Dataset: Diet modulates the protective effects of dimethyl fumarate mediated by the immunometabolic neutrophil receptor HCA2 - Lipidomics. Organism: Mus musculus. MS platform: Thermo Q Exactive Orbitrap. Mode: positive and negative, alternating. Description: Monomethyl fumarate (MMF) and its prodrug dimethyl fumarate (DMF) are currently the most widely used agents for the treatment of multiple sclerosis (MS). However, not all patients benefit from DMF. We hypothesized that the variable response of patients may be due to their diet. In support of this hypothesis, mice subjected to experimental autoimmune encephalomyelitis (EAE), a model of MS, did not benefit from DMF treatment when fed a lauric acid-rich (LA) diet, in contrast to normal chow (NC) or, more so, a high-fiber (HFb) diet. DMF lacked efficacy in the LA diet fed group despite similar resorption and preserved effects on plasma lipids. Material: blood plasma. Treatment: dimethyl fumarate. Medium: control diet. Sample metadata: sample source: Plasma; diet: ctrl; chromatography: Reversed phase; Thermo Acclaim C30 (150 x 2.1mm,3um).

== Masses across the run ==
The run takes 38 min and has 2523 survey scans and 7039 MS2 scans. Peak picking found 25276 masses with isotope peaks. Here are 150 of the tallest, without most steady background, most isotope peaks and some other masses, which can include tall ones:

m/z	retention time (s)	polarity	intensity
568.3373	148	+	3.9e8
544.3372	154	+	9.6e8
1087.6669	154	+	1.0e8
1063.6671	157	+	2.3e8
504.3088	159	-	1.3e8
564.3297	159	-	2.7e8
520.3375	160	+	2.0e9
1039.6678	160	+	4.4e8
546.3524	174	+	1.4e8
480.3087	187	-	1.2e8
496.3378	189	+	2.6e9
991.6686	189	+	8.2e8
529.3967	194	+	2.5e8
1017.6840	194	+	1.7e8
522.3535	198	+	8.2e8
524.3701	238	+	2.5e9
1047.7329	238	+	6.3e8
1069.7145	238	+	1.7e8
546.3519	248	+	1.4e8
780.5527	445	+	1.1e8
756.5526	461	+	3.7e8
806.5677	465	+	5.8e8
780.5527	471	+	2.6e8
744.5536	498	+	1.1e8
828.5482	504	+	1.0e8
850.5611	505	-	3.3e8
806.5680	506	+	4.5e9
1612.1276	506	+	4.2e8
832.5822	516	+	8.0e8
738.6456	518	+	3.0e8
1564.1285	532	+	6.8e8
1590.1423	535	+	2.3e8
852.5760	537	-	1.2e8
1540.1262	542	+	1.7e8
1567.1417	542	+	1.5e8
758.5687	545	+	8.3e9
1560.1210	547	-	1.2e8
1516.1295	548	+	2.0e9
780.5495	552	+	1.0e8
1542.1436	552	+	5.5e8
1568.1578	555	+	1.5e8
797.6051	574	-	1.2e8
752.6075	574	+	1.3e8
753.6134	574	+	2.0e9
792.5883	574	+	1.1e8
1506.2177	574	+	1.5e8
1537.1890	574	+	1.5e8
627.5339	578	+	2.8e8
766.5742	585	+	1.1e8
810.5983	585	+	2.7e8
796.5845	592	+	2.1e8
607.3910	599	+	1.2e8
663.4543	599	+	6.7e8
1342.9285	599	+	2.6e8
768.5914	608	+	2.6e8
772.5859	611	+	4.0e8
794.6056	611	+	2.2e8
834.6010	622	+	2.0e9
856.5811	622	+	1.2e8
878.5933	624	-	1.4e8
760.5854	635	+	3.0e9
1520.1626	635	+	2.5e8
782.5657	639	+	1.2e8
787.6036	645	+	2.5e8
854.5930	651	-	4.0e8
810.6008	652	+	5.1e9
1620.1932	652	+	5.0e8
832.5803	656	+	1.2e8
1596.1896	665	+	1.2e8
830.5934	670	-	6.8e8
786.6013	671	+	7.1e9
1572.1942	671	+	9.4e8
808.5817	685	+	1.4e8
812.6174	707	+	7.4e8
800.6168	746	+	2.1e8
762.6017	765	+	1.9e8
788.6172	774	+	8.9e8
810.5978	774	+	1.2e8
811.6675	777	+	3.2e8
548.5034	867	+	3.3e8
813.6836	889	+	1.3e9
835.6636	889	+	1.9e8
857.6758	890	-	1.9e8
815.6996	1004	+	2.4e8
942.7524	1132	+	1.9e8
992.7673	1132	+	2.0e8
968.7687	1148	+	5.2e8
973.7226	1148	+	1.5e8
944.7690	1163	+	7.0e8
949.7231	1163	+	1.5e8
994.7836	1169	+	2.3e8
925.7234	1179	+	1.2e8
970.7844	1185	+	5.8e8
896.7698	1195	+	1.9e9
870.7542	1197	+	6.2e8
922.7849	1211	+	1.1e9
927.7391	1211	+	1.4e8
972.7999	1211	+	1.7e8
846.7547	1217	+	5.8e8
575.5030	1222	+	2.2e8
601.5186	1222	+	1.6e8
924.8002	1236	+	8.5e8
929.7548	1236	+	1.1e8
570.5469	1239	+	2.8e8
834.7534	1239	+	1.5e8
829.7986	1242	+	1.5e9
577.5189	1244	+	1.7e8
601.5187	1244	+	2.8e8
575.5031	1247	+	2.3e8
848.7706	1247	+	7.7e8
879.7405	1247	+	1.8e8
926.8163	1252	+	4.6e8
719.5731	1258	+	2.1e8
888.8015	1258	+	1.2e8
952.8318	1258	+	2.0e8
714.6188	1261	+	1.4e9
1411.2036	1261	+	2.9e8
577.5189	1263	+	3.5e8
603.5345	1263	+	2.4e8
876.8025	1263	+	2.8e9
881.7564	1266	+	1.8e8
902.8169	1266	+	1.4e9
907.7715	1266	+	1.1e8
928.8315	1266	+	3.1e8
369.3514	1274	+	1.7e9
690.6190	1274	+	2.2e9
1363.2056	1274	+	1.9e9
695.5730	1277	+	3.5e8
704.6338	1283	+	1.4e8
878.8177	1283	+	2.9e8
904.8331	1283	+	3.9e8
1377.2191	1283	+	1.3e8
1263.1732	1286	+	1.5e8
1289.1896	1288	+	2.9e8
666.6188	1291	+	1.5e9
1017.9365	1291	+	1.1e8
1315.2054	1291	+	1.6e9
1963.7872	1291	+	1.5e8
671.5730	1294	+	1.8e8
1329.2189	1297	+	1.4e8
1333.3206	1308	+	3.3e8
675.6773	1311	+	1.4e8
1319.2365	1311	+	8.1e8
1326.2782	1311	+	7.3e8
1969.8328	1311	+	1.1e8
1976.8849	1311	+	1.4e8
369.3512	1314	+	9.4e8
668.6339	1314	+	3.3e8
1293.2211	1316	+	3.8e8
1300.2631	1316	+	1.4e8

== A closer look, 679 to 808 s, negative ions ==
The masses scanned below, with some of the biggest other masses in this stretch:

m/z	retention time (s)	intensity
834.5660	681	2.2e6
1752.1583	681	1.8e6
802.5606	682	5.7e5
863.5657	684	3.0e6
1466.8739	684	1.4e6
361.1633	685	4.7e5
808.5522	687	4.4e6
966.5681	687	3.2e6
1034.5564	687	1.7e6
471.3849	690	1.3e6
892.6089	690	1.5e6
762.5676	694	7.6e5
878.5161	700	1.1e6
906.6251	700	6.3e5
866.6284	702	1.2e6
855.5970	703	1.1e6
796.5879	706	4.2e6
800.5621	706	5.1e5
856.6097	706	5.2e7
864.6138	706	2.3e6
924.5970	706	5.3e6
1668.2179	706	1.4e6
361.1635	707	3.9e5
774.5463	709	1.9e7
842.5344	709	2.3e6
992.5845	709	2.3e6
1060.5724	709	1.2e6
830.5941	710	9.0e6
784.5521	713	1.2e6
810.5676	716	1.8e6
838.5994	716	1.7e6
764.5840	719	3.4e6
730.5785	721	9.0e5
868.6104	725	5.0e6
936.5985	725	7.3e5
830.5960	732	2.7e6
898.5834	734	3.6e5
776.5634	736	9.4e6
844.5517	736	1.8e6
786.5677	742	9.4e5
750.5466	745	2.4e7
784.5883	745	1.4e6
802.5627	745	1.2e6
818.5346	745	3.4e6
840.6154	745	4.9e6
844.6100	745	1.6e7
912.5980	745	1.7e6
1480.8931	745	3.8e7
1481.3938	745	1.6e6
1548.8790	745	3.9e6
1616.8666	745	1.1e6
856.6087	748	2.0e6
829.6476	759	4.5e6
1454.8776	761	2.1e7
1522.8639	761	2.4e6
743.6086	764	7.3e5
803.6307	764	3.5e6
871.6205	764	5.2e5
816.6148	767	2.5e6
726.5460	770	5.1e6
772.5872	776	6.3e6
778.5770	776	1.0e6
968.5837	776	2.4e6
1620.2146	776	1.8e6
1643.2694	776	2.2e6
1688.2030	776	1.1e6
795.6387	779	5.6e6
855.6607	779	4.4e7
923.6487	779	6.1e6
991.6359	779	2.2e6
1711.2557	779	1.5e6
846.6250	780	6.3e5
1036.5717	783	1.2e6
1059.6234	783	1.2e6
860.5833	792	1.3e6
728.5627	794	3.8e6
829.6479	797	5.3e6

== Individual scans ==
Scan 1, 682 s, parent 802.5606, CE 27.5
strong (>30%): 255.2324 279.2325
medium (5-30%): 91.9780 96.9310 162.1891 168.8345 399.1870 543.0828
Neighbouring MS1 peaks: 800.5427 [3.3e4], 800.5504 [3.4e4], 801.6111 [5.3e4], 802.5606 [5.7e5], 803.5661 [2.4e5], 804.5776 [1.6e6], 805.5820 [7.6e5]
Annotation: Likely formula C42H80NO8P ([M+HCOO]-, ion C43H81NO10P-). Estimated probability 0.78.
Peaks:
  m/z 255.2324 C16H31O2-
  m/z 279.2325 C18H31O2-

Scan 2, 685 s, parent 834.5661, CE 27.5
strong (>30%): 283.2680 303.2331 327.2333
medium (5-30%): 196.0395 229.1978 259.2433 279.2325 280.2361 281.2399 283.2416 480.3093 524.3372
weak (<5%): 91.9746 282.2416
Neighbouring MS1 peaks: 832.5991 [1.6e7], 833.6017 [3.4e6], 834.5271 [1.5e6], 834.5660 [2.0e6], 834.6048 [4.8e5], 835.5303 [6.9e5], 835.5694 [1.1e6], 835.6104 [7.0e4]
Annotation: Best ion formula, uncertain: C47H81NO9P-. This ion alone may not settle the call. Estimated probability 0.51.
Peaks:
  m/z 196.0395 C5H11NO5P-
  m/z 229.1978 C17H25-
  m/z 259.2433 C19H31-
  m/z 279.2325 C18H31O2-
  m/z 303.2331 C20H31O2-
  m/z 480.3093 C23H47NO7P-

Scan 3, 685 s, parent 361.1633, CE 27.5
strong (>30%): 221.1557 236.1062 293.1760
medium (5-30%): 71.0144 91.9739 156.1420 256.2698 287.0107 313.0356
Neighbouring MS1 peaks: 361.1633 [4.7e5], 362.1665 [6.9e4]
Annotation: By mass alone: 71.0144 C3H3O2-. Tentative formulas, best first: C20H25O6-, score 0.34.

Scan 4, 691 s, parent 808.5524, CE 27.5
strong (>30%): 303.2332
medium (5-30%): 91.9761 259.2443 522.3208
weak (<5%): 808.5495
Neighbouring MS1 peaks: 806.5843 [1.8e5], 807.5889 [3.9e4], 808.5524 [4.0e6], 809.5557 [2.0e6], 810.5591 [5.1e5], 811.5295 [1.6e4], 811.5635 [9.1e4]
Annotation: Likely formula C45H80NO9P ([M-H]-, ion C45H79NO9P-). Estimated probability 0.84. Class: Glycerophospholipids.
Structure candidates for C45H80NO9P [M-H]-, most likely first:
  CCCCCC=CCC=CCC=CCC=CCCCC(=O)OC(COC(C)=O)COP(=O)(O)OCCNC(=O)CCCCCCCCCCCCCCCCC 19%
  CCCCCC=CCC=CCC=CCC=CCCCC(=O)OCC(COP(=O)(O)OCCNC(=O)CCCCCCCCCCCCCCCCC)OC(C)=O 12%
  CCCCCC=CCC=CCC=CCC=CCCCC(=O)OCC(COP(=O)(O)OCCNC(=O)CCCCCCC)OC(=O)CCCCCCCCCCC 3%
  CCCCCC=CCC=CCC=CCC=CCCCC(=O)OCC(COP(=O)(O)OCCNC(=O)CCCCC)OC(=O)CCCCCCCCCCCCC 3%
  other 63%
Peaks:
  m/z 259.2443 C19H31-
  m/z 303.2332 C20H31O2-
  m/z 522.3208 C25H49NO8P-
  m/z 808.5495 C45H79NO9P- (precursor)

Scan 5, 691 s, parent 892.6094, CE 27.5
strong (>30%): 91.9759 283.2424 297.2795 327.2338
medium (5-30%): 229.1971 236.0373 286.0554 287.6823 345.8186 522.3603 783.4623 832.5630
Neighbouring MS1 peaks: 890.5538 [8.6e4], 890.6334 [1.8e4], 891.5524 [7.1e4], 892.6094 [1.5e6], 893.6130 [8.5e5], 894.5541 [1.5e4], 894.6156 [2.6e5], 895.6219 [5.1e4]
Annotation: Best ion formula, uncertain: C50H87NO10P-.
Peaks:
  m/z 229.1971 C17H25-
  m/z 283.2424 C21H31-
  m/z 297.2795 C19H37O2-
  m/z 832.5630 C48H81O9P-•

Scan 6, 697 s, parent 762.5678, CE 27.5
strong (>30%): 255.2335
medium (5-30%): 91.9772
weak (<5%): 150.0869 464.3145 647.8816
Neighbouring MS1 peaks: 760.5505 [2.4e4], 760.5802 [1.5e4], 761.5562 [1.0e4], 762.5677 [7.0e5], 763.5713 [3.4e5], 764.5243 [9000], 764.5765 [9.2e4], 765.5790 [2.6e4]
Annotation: Likely formula C40H80NO7P ([M+HCOO]-, ion C41H81NO9P-). Estimated probability 0.83. Class: Glycerophospholipids. This scan alone may not settle the call.
Peaks:
  m/z 255.2335 C16H31O2-
  m/z 464.3145 C23H47NO6P-

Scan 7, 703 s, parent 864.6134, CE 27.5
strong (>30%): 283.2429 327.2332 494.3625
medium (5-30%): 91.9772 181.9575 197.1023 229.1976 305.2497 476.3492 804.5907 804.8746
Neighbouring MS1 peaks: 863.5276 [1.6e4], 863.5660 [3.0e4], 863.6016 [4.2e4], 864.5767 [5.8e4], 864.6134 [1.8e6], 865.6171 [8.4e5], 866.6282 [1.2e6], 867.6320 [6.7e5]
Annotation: Probably PC O-40:6, C48H86NO7P, as [M+HCOO]-. Estimated probability 0.70.
Peaks:
  m/z 229.1976 C17H25-
  m/z 283.2429 C21H31-
  m/z 305.2497 C20H33O2-
  m/z 476.3492 C29H48O5-•
  m/z 804.5907 C47H83NO7P-

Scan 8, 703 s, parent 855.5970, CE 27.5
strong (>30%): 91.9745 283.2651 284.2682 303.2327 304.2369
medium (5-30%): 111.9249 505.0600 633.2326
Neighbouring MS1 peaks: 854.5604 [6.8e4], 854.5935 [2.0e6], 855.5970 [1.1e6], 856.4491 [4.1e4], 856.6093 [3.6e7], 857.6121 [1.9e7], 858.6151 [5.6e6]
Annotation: Probably PC 38:4, C46H84NO8P, as [M+HCOO]-. What was isolated is the M+1 isotope of that ion. Estimated probability 0.87.

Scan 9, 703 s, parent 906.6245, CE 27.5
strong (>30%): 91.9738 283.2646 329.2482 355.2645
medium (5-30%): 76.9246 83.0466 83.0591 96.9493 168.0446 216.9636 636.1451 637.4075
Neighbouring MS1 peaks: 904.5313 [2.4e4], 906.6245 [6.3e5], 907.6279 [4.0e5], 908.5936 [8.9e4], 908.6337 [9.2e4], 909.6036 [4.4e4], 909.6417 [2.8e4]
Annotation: Best ion formula, uncertain: C51H89NO10P-. This scan alone may not settle the call. Estimated probability 0.70.
Peaks:
  m/z 168.0446 C4H11NO4P-
  m/z 283.2646 C18H35O2-
  m/z 329.2482 C22H33O2-
  m/z 637.4075 C32H62O10P-

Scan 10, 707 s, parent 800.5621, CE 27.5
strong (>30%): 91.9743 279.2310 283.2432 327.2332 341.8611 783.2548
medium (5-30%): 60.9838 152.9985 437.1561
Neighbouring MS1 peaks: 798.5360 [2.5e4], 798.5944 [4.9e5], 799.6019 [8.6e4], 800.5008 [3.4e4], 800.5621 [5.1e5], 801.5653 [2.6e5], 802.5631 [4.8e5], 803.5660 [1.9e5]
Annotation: Tentatively the lipid PE O-42:8 (C47H80NO7P, [M-H]-).

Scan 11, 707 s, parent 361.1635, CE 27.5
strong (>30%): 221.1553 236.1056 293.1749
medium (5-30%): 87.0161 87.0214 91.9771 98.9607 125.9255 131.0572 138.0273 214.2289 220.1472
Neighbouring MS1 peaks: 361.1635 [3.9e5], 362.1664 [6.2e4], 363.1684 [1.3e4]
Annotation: Unknown.

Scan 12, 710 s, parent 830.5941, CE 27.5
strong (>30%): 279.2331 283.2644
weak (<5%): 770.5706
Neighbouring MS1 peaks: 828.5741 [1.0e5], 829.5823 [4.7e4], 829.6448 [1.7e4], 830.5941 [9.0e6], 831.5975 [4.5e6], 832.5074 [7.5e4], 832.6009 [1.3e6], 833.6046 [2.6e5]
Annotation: Fragments are those of a phosphatidylcholine. Mass fits PC 18:0_18:2, C44H84NO8P, as [M+HCOO]-. Chain lengths come from the fragments; sn-positions and double-bond positions are open.
Peaks:
  m/z 279.2331 C18H31O2-
  m/z 283.2644 C18H35O2-
  m/z 770.5706 C43H81NO8P-

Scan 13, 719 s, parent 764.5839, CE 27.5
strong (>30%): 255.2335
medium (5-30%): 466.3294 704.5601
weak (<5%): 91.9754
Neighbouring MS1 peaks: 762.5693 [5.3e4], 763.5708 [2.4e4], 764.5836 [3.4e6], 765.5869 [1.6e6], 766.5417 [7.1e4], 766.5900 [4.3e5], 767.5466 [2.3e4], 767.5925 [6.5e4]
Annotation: Likely formula C40H82NO7P ([M+HCOO]-, ion C41H83NO9P-). Estimated probability 0.98. Class: Glycerophospholipids.
Peaks:
  m/z 255.2335 C16H31O2-
  m/z 466.3294 C23H49NO6P-
  m/z 704.5601 C39H79NO7P-

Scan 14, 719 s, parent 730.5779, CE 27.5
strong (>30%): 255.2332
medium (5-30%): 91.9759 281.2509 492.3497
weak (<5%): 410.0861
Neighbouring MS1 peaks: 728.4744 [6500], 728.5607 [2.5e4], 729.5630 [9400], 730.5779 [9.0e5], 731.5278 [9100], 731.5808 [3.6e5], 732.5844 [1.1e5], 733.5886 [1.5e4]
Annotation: Likely formula C41H82NO7P ([M-H]-, ion C41H81NO7P-). Estimated probability 0.92. Class: Glycerophospholipids.
Peaks:
  m/z 255.2332 C16H31O2-
  m/z 281.2509 C18H33O2-
  m/z 492.3497 C25H51NO6P-

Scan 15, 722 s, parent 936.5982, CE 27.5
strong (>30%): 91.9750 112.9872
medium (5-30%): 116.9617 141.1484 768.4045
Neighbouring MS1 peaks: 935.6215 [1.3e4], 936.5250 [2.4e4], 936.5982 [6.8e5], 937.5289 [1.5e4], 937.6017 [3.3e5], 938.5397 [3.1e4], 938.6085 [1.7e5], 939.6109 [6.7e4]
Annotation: Best ion formula, uncertain: C49H88NNaO12P-. This ion alone may not settle the call.

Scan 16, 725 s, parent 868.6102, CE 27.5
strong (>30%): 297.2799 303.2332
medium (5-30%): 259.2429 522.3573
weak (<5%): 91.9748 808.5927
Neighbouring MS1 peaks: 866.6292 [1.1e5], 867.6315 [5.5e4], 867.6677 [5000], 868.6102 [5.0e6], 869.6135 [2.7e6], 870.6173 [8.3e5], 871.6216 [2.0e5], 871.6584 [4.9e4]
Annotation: Lipid: PC 19:0_20:4 (C47H86NO8P, [M+HCOO]-). Double-bond positions are not determined.
Peaks:
  m/z 259.2429 C19H31-
  m/z 297.2799 C19H37O2-
  m/z 303.2332 C20H31O2-
  m/z 522.3573 C26H53NO7P-
  m/z 808.5927 C46H83NO8P-

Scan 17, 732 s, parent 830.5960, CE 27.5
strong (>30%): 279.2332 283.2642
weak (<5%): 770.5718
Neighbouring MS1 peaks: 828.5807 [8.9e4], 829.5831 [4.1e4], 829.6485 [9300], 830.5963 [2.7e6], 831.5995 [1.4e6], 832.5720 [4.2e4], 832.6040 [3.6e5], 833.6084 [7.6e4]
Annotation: Level 3: PC 18:0_18:2 | C44H84NO8P | [M+HCOO]-. Chain lengths come from the fragments; sn-positions and double-bond positions are open.
Peaks:
  m/z 279.2332 C18H31O2-
  m/z 283.2642 C18H35O2-
  m/z 770.5718 C43H81NO8P-

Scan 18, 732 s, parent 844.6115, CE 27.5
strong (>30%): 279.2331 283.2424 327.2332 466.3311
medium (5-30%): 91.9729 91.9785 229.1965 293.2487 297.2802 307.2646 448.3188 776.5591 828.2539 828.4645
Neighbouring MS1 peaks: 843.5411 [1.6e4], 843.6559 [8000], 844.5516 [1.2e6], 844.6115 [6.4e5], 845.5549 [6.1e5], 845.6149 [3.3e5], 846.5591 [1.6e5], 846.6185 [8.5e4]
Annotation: Likely formula C45H86NO8P ([M+HCOO]-, ion C46H87NO10P-). Estimated probability 0.87. Class: Glycerophospholipids. This scan alone may not settle the call. The spectrum may be mixed.
Peaks:
  m/z 229.1965 C17H25-
  m/z 279.2331 C18H31O2-
  m/z 283.2424 C21H31-
  m/z 293.2487 C19H33O2-
  m/z 297.2802 C19H37O2-
  m/z 307.2646 C20H35O2-
  m/z 448.3188 C23H47NO5P-
  m/z 466.3311 C23H49NO6P-
  m/z 776.5591 C45H79NO7P-

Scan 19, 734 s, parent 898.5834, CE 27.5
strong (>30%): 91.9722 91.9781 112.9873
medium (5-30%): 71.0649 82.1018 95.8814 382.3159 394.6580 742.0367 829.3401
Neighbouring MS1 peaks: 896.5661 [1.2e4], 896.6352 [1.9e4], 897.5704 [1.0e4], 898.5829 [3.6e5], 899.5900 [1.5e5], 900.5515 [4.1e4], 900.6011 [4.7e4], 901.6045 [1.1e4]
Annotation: Best ion formula, uncertain: C46H84F3NO10P-. This ion alone may not settle the call.

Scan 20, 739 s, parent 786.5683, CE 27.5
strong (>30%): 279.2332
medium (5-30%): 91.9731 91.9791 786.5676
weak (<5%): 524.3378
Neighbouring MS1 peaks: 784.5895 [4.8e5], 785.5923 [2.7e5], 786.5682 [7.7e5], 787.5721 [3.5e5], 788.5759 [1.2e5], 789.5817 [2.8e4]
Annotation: Likely formula C43H82NO9P ([M-H]-, ion C43H81NO9P-). Estimated probability 0.71. Class: Glycerophospholipids.
Peaks:
  m/z 279.2332 C18H31O2-
  m/z 524.3378 C25H51NO8P-
  m/z 786.5676 C43H81NO9P- (precursor)

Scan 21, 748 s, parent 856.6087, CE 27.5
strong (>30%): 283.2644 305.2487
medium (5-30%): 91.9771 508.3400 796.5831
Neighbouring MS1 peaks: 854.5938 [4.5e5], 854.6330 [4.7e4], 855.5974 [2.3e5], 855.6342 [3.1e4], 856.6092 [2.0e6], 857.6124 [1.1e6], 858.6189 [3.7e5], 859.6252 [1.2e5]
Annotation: phosphatidylcholine; PC 18:0_20:3; C46H86NO8P; [M+HCOO]-. Chain lengths come from the fragments; sn-positions and double-bond positions are open.
Peaks:
  m/z 283.2644 C18H35O2-
  m/z 305.2487 C20H33O2-
  m/z 508.3400 C25H51NO7P-

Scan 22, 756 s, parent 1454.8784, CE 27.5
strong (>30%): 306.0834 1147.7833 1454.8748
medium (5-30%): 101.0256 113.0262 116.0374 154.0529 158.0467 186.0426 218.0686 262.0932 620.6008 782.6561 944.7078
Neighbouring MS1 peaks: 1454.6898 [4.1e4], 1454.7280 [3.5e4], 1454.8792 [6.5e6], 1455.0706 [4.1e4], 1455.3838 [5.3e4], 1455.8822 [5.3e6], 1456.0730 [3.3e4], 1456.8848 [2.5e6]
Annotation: [M-H]- of C71H129N3O27; a weak lead is CCCCCCCCCCCCCC=CC(O)C(COC1OC(CO)C(OC2OC(CO)C(OC3OC(CO)C(O)C(O)C3NC(C)=O)C(OC3(C(=O)O)CC(O)C(NC(=O)CO)C(C(O)C(O)CO)O3)C2O)C(O)C1O)NC(=O)CCCCCCCCCCCCCCCCCCCCC or something close to it. Estimated probability 0.52. Class: Sphingolipids.
Structure candidates for C71H129N3O27 [M-H]-, most likely first:
  CCCCCCCCCCCCCC=CC(O)C(COC1OC(CO)C(OC2OC(CO)C(OC3OC(CO)C(O)C(O)C3NC(C)=O)C(OC3(C(=O)O)CC(O)C(NC(=O)CO)C(C(O)C(O)CO)O3)C2O)C(O)C1O)NC(=O)CCCCCCCCCCCCCCCCCCCCC 16%
  other 84%
Peaks:
  m/z 101.0256 C4H5O3-
  m/z 158.0467 C6H8NO4-
  m/z 186.0426 C7H8NO5-
  m/z 218.0686 C8H12NO6-
  m/z 262.0932 C10H16NO7-
  m/z 306.0834 C11H16NO9-
  m/z 1454.8748 C71H128N3O27- (precursor)

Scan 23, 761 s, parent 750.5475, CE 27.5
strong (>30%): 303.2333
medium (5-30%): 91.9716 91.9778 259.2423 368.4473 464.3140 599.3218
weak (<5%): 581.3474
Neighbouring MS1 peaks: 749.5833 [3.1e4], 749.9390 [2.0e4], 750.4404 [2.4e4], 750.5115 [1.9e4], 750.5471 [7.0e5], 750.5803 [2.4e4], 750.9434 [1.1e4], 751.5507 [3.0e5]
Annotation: Likely formula C43H78NO7P ([M-H]-, ion C43H77NO7P-). Estimated probability 0.82. Class: Glycerophospholipids.
Peaks:
  m/z 259.2423 C19H31-
  m/z 303.2333 C20H31O2-
  m/z 464.3140 C23H47NO6P-

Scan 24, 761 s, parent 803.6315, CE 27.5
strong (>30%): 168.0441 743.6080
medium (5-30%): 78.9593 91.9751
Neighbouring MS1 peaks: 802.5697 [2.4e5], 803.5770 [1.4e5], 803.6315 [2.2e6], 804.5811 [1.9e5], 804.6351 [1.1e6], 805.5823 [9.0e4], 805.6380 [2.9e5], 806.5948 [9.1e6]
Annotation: Lipid: SM 38:1;O2 (C43H87N2O6P, [M+HCOO]-). Sum composition; the individual chains are not resolved.
Peaks:
  m/z 78.9593 O3P-
  m/z 168.0441 C4H11NO4P-
  m/z 743.6080 C42H84N2O6P-

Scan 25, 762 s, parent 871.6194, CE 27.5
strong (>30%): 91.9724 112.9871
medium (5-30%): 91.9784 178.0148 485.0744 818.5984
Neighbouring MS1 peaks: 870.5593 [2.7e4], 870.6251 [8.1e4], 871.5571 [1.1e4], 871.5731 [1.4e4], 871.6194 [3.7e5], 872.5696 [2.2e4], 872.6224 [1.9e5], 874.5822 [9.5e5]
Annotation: Comes out with scan 24, and together they fit one molecule, C43H87N2O6P, as [M+HCOO]- there and [M+HCOO+HCOONa]- here. Going by this scan only: Best ion formula, uncertain: C48H89NO10P-. What was isolated is the M+1 isotope of that ion.

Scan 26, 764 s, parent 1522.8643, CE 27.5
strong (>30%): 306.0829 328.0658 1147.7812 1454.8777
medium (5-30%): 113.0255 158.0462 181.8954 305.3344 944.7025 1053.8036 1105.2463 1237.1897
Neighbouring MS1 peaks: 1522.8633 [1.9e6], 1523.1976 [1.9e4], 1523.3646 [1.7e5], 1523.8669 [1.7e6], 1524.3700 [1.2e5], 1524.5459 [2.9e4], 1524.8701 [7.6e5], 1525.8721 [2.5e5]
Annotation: Comes out with scan 22, and the two masses fit one molecule, C71H129N3O27, as [M-H]- there and [M-H+HCOONa]- here. [M-H+HCOONa]- of C71H129N3O27; a weak lead is CCCCCCCCCCCCCC=CC(O)C(COC1OC(CO)C(OC2OC(CO)C(OC3OC(CO)C(O)C(O)C3NC(C)=O)C(OC3(C(=O)O)CC(O)C(NC(=O)CO)C(C(O)C(O)CO)O3)C2O)C(O)C1O)NC(=O)CCCCCCCCCCCCCCCCCCCCC or something close to it. Estimated probability 0.51. Class: Sphingolipids. This ion alone may not settle the call.
Peaks:
  m/z 113.0255 C5H5O3-
  m/z 158.0462 C6H8NO4-

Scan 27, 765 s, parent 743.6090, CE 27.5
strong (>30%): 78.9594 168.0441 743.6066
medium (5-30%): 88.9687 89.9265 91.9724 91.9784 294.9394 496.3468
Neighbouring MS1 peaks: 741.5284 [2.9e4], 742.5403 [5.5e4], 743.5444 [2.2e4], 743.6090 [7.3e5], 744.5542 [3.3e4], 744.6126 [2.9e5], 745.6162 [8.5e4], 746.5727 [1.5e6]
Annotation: Elutes with scan 24, which has this ion among its fragments, so it may be a piece formed before the scan. From this scan alone: Tentatively the lipid SM 37:1;O2 (C42H85N2O6P, [M-H]-). Estimated probability 0.54.
Peaks:
  m/z 78.9594 O3P-
  m/z 168.0441 C4H11NO4P-
  m/z 743.6066 C42H84N2O6P- (precursor)

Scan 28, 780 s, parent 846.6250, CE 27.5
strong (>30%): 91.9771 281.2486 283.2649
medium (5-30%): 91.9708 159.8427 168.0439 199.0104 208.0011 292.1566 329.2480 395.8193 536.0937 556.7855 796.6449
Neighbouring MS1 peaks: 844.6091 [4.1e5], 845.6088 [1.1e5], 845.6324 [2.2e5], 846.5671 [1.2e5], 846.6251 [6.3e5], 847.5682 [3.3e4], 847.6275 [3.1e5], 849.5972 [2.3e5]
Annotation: The ion is C46H89NO10P-. Estimated probability 0.98. Class: Glycerophospholipids.
Peaks:
  m/z 168.0439 C4H11NO4P-
  m/z 208.0011 C5H7NO6P-
  m/z 281.2486 C18H33O2-
  m/z 283.2649 C18H35O2-
  m/z 292.1566 C16H22NO4-
  m/z 329.2480 C22H33O2-

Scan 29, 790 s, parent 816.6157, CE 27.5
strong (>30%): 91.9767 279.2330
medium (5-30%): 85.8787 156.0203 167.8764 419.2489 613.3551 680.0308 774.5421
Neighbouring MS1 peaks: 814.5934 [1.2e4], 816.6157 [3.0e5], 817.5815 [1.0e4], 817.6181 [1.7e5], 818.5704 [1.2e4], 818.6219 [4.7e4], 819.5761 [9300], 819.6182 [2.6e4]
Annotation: Tentatively the lipid PC O-36:2 (C44H86NO7P, [M+HCOO]-). Estimated probability 0.51.
Peaks:
  m/z 279.2330 C18H31O2-

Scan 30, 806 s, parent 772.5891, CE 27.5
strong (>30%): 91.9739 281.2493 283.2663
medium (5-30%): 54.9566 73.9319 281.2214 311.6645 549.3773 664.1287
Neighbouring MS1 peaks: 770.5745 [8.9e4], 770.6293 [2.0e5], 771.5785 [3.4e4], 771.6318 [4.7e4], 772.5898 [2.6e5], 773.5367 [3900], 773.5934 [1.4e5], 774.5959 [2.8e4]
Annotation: Probably PE 38:1, C43H84NO8P, as [M-H]-. This scan alone may not settle the call. Estimated probability 0.82.
Peaks:
  m/z 281.2493 C18H33O2-
  m/z 283.2663 C18H35O2-

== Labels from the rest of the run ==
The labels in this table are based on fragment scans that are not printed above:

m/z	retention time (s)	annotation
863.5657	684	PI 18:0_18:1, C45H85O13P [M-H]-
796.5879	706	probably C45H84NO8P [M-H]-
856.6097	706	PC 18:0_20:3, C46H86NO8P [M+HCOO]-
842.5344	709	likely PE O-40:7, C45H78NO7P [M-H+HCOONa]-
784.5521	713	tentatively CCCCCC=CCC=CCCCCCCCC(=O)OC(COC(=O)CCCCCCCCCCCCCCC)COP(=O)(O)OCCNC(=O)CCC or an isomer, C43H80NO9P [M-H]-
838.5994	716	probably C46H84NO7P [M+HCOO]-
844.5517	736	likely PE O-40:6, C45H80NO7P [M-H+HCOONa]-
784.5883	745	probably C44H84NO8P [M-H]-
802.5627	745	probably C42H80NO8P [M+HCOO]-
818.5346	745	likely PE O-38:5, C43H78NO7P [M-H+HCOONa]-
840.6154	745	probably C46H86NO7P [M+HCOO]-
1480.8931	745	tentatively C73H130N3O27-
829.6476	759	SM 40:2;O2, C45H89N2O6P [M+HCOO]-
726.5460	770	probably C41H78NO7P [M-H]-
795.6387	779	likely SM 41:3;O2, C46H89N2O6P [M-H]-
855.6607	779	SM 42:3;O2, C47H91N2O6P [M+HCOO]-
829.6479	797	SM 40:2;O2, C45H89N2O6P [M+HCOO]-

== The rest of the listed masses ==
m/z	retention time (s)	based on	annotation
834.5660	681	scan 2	tentatively C47H81NO9P-
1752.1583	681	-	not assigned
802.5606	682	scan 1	probably C42H80NO8P [M+HCOO]-
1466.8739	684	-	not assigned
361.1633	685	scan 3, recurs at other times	not assigned (perhaps background, or a peak's tail)
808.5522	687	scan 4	probably C45H80NO9P [M-H]-
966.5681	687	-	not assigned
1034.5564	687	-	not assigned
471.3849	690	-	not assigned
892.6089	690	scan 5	tentatively C50H87NO10P-
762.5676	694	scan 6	probably C40H80NO7P [M+HCOO]-
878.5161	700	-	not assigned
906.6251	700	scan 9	tentatively C51H89NO10P-
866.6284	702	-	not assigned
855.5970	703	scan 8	perhaps an isotope peak of C47H85NO10P-
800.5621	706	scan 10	tentatively PE O-42:8, C47H80NO7P [M-H]-
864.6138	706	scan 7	likely PC O-40:6, C48H86NO7P [M+HCOO]-
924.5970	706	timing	probably [M+HCOO+HCOONa]- of the molecule that gives 856.6097 (PC 18:0_20:3)
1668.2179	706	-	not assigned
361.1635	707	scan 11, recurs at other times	not assigned (perhaps background, or a peak's tail)
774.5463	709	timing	probably [M-H]- of the molecule that gives 842.5344 (likely PE O-40:7)
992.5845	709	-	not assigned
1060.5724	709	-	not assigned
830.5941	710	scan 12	PC 18:0_18:2, C44H84NO8P [M+HCOO]-
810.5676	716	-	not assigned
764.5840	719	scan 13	probably C40H82NO7P [M+HCOO]-
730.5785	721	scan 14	probably C41H82NO7P [M-H]-
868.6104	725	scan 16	PC 19:0_20:4, C47H86NO8P [M+HCOO]-
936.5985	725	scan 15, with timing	probably [M+HCOO+HCOONa]- of the molecule that gives 868.6104 (PC 19:0_20:4)
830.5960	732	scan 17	PC 18:0_18:2, C44H84NO8P [M+HCOO]-
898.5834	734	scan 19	tentatively C46H84F3NO10P-
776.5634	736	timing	probably [M-H]- of the molecule that gives 844.5517 (likely PE O-40:6)
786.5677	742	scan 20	probably C43H82NO9P [M-H]-
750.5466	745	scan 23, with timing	probably [M-H]- of the molecule that gives 818.5346 (likely PE O-38:5)
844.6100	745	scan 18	probably C45H86NO8P [M+HCOO]- (the spectrum may be mixed)
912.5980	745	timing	probably [M+HCOO+HCOONa]- of the molecule that gives 844.6100 (C45H86NO8P)
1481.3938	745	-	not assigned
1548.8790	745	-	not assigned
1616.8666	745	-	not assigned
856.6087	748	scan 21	PC 18:0_20:3, C46H86NO8P [M+HCOO]-
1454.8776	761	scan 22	tentatively CCCCCCCCCCCCCC=CC(O)C(COC1OC(CO)C(OC2OC(CO)C(OC3OC(CO)C(O)C(O)C3NC(C)=O)C(OC3(C(=O)O)CC(O)C(NC(=O)CO)C(C(O)C(O)CO)O3)C2O)C(O)C1O)NC(=O)CCCCCCCCCCCCCCCCCCCCC or an isomer, C71H129N3O27 [M-H]-
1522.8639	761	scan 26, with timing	probably [M-H+HCOONa]- of the molecule that gives 1454.8776 (C71H129N3O27)
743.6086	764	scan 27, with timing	tentatively SM 37:1;O2, C42H85N2O6P [M-H]-, though it may just be an in-source fragment of the molecule that gives 803.6307 (SM 38:1;O2)
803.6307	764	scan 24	SM 38:1;O2, C43H87N2O6P [M+HCOO]-
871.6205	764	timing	probably [M+HCOO+HCOONa]- of the molecule that gives 803.6307 (SM 38:1;O2)
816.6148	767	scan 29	tentatively PC O-36:2, C44H86NO7P [M+HCOO]-
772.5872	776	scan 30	likely PE 38:1, C43H84NO8P [M-H]-
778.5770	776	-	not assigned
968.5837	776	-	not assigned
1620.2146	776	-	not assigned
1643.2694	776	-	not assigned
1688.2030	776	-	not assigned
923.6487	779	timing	probably [M+HCOO+HCOONa]- of the molecule that gives 855.6607 (SM 42:3;O2)
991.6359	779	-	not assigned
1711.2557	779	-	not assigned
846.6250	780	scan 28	C46H89NO10P-
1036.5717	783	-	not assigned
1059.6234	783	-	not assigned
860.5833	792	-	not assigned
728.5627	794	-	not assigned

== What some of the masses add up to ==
- At 706 s, 2 masses probably come from one molecule, PC 18:0_20:3 (C46H86NO8P): 856.6097 [M+HCOO]- and 924.5970 [M+HCOO+HCOONa]-.
- At 709 s, 2 masses probably come from one molecule, likely PE O-40:7 (C45H78NO7P): 842.5344 [M-H+HCOONa]- and 774.5463 [M-H]-.
- At 725 s, 2 masses probably come from one molecule, PC 19:0_20:4 (C47H86NO8P): 868.6104 [M+HCOO]- and 936.5985 [M+HCOO+HCOONa]-.
- At 736 s, 2 masses probably come from one molecule, likely PE O-40:6 (C45H80NO7P): 844.5517 [M-H+HCOONa]- and 776.5634 [M-H]-.
- At 745 s, 2 masses probably come from one molecule, likely PE O-38:5 (C43H78NO7P): 818.5346 [M-H+HCOONa]- and 750.5466 [M-H]-.
- At 745 s, 2 masses probably come from one molecule, C45H86NO8P: 844.6100 [M+HCOO]- and 912.5980 [M+HCOO+HCOONa]-.
- At 761 s, 2 masses probably come from one molecule, tentatively CCCCCCCCCCCCCC=CC(O)C(COC1OC(CO)C(OC2OC(CO)C(OC3OC(CO)C(O)C(O)C3NC(C)=O)C(OC3(C(=O)O)CC(O)C(NC(=O)CO)C(C(O)C(O)CO)O3)C2O)C(O)C1O)NC(=O)CCCCCCCCCCCCCCCCCCCCC or an isomer (C71H129N3O27): 1454.8776 [M-H]- and 1522.8639 [M-H+HCOONa]-.
- At 764 s, 2 masses probably come from one molecule, SM 38:1;O2 (C43H87N2O6P): 803.6307 [M+HCOO]- and 871.6205 [M+HCOO+HCOONa]-.
- At 779 s, 2 masses probably come from one molecule, SM 42:3;O2 (C47H91N2O6P): 855.6607 [M+HCOO]- and 923.6487 [M+HCOO+HCOONa]-.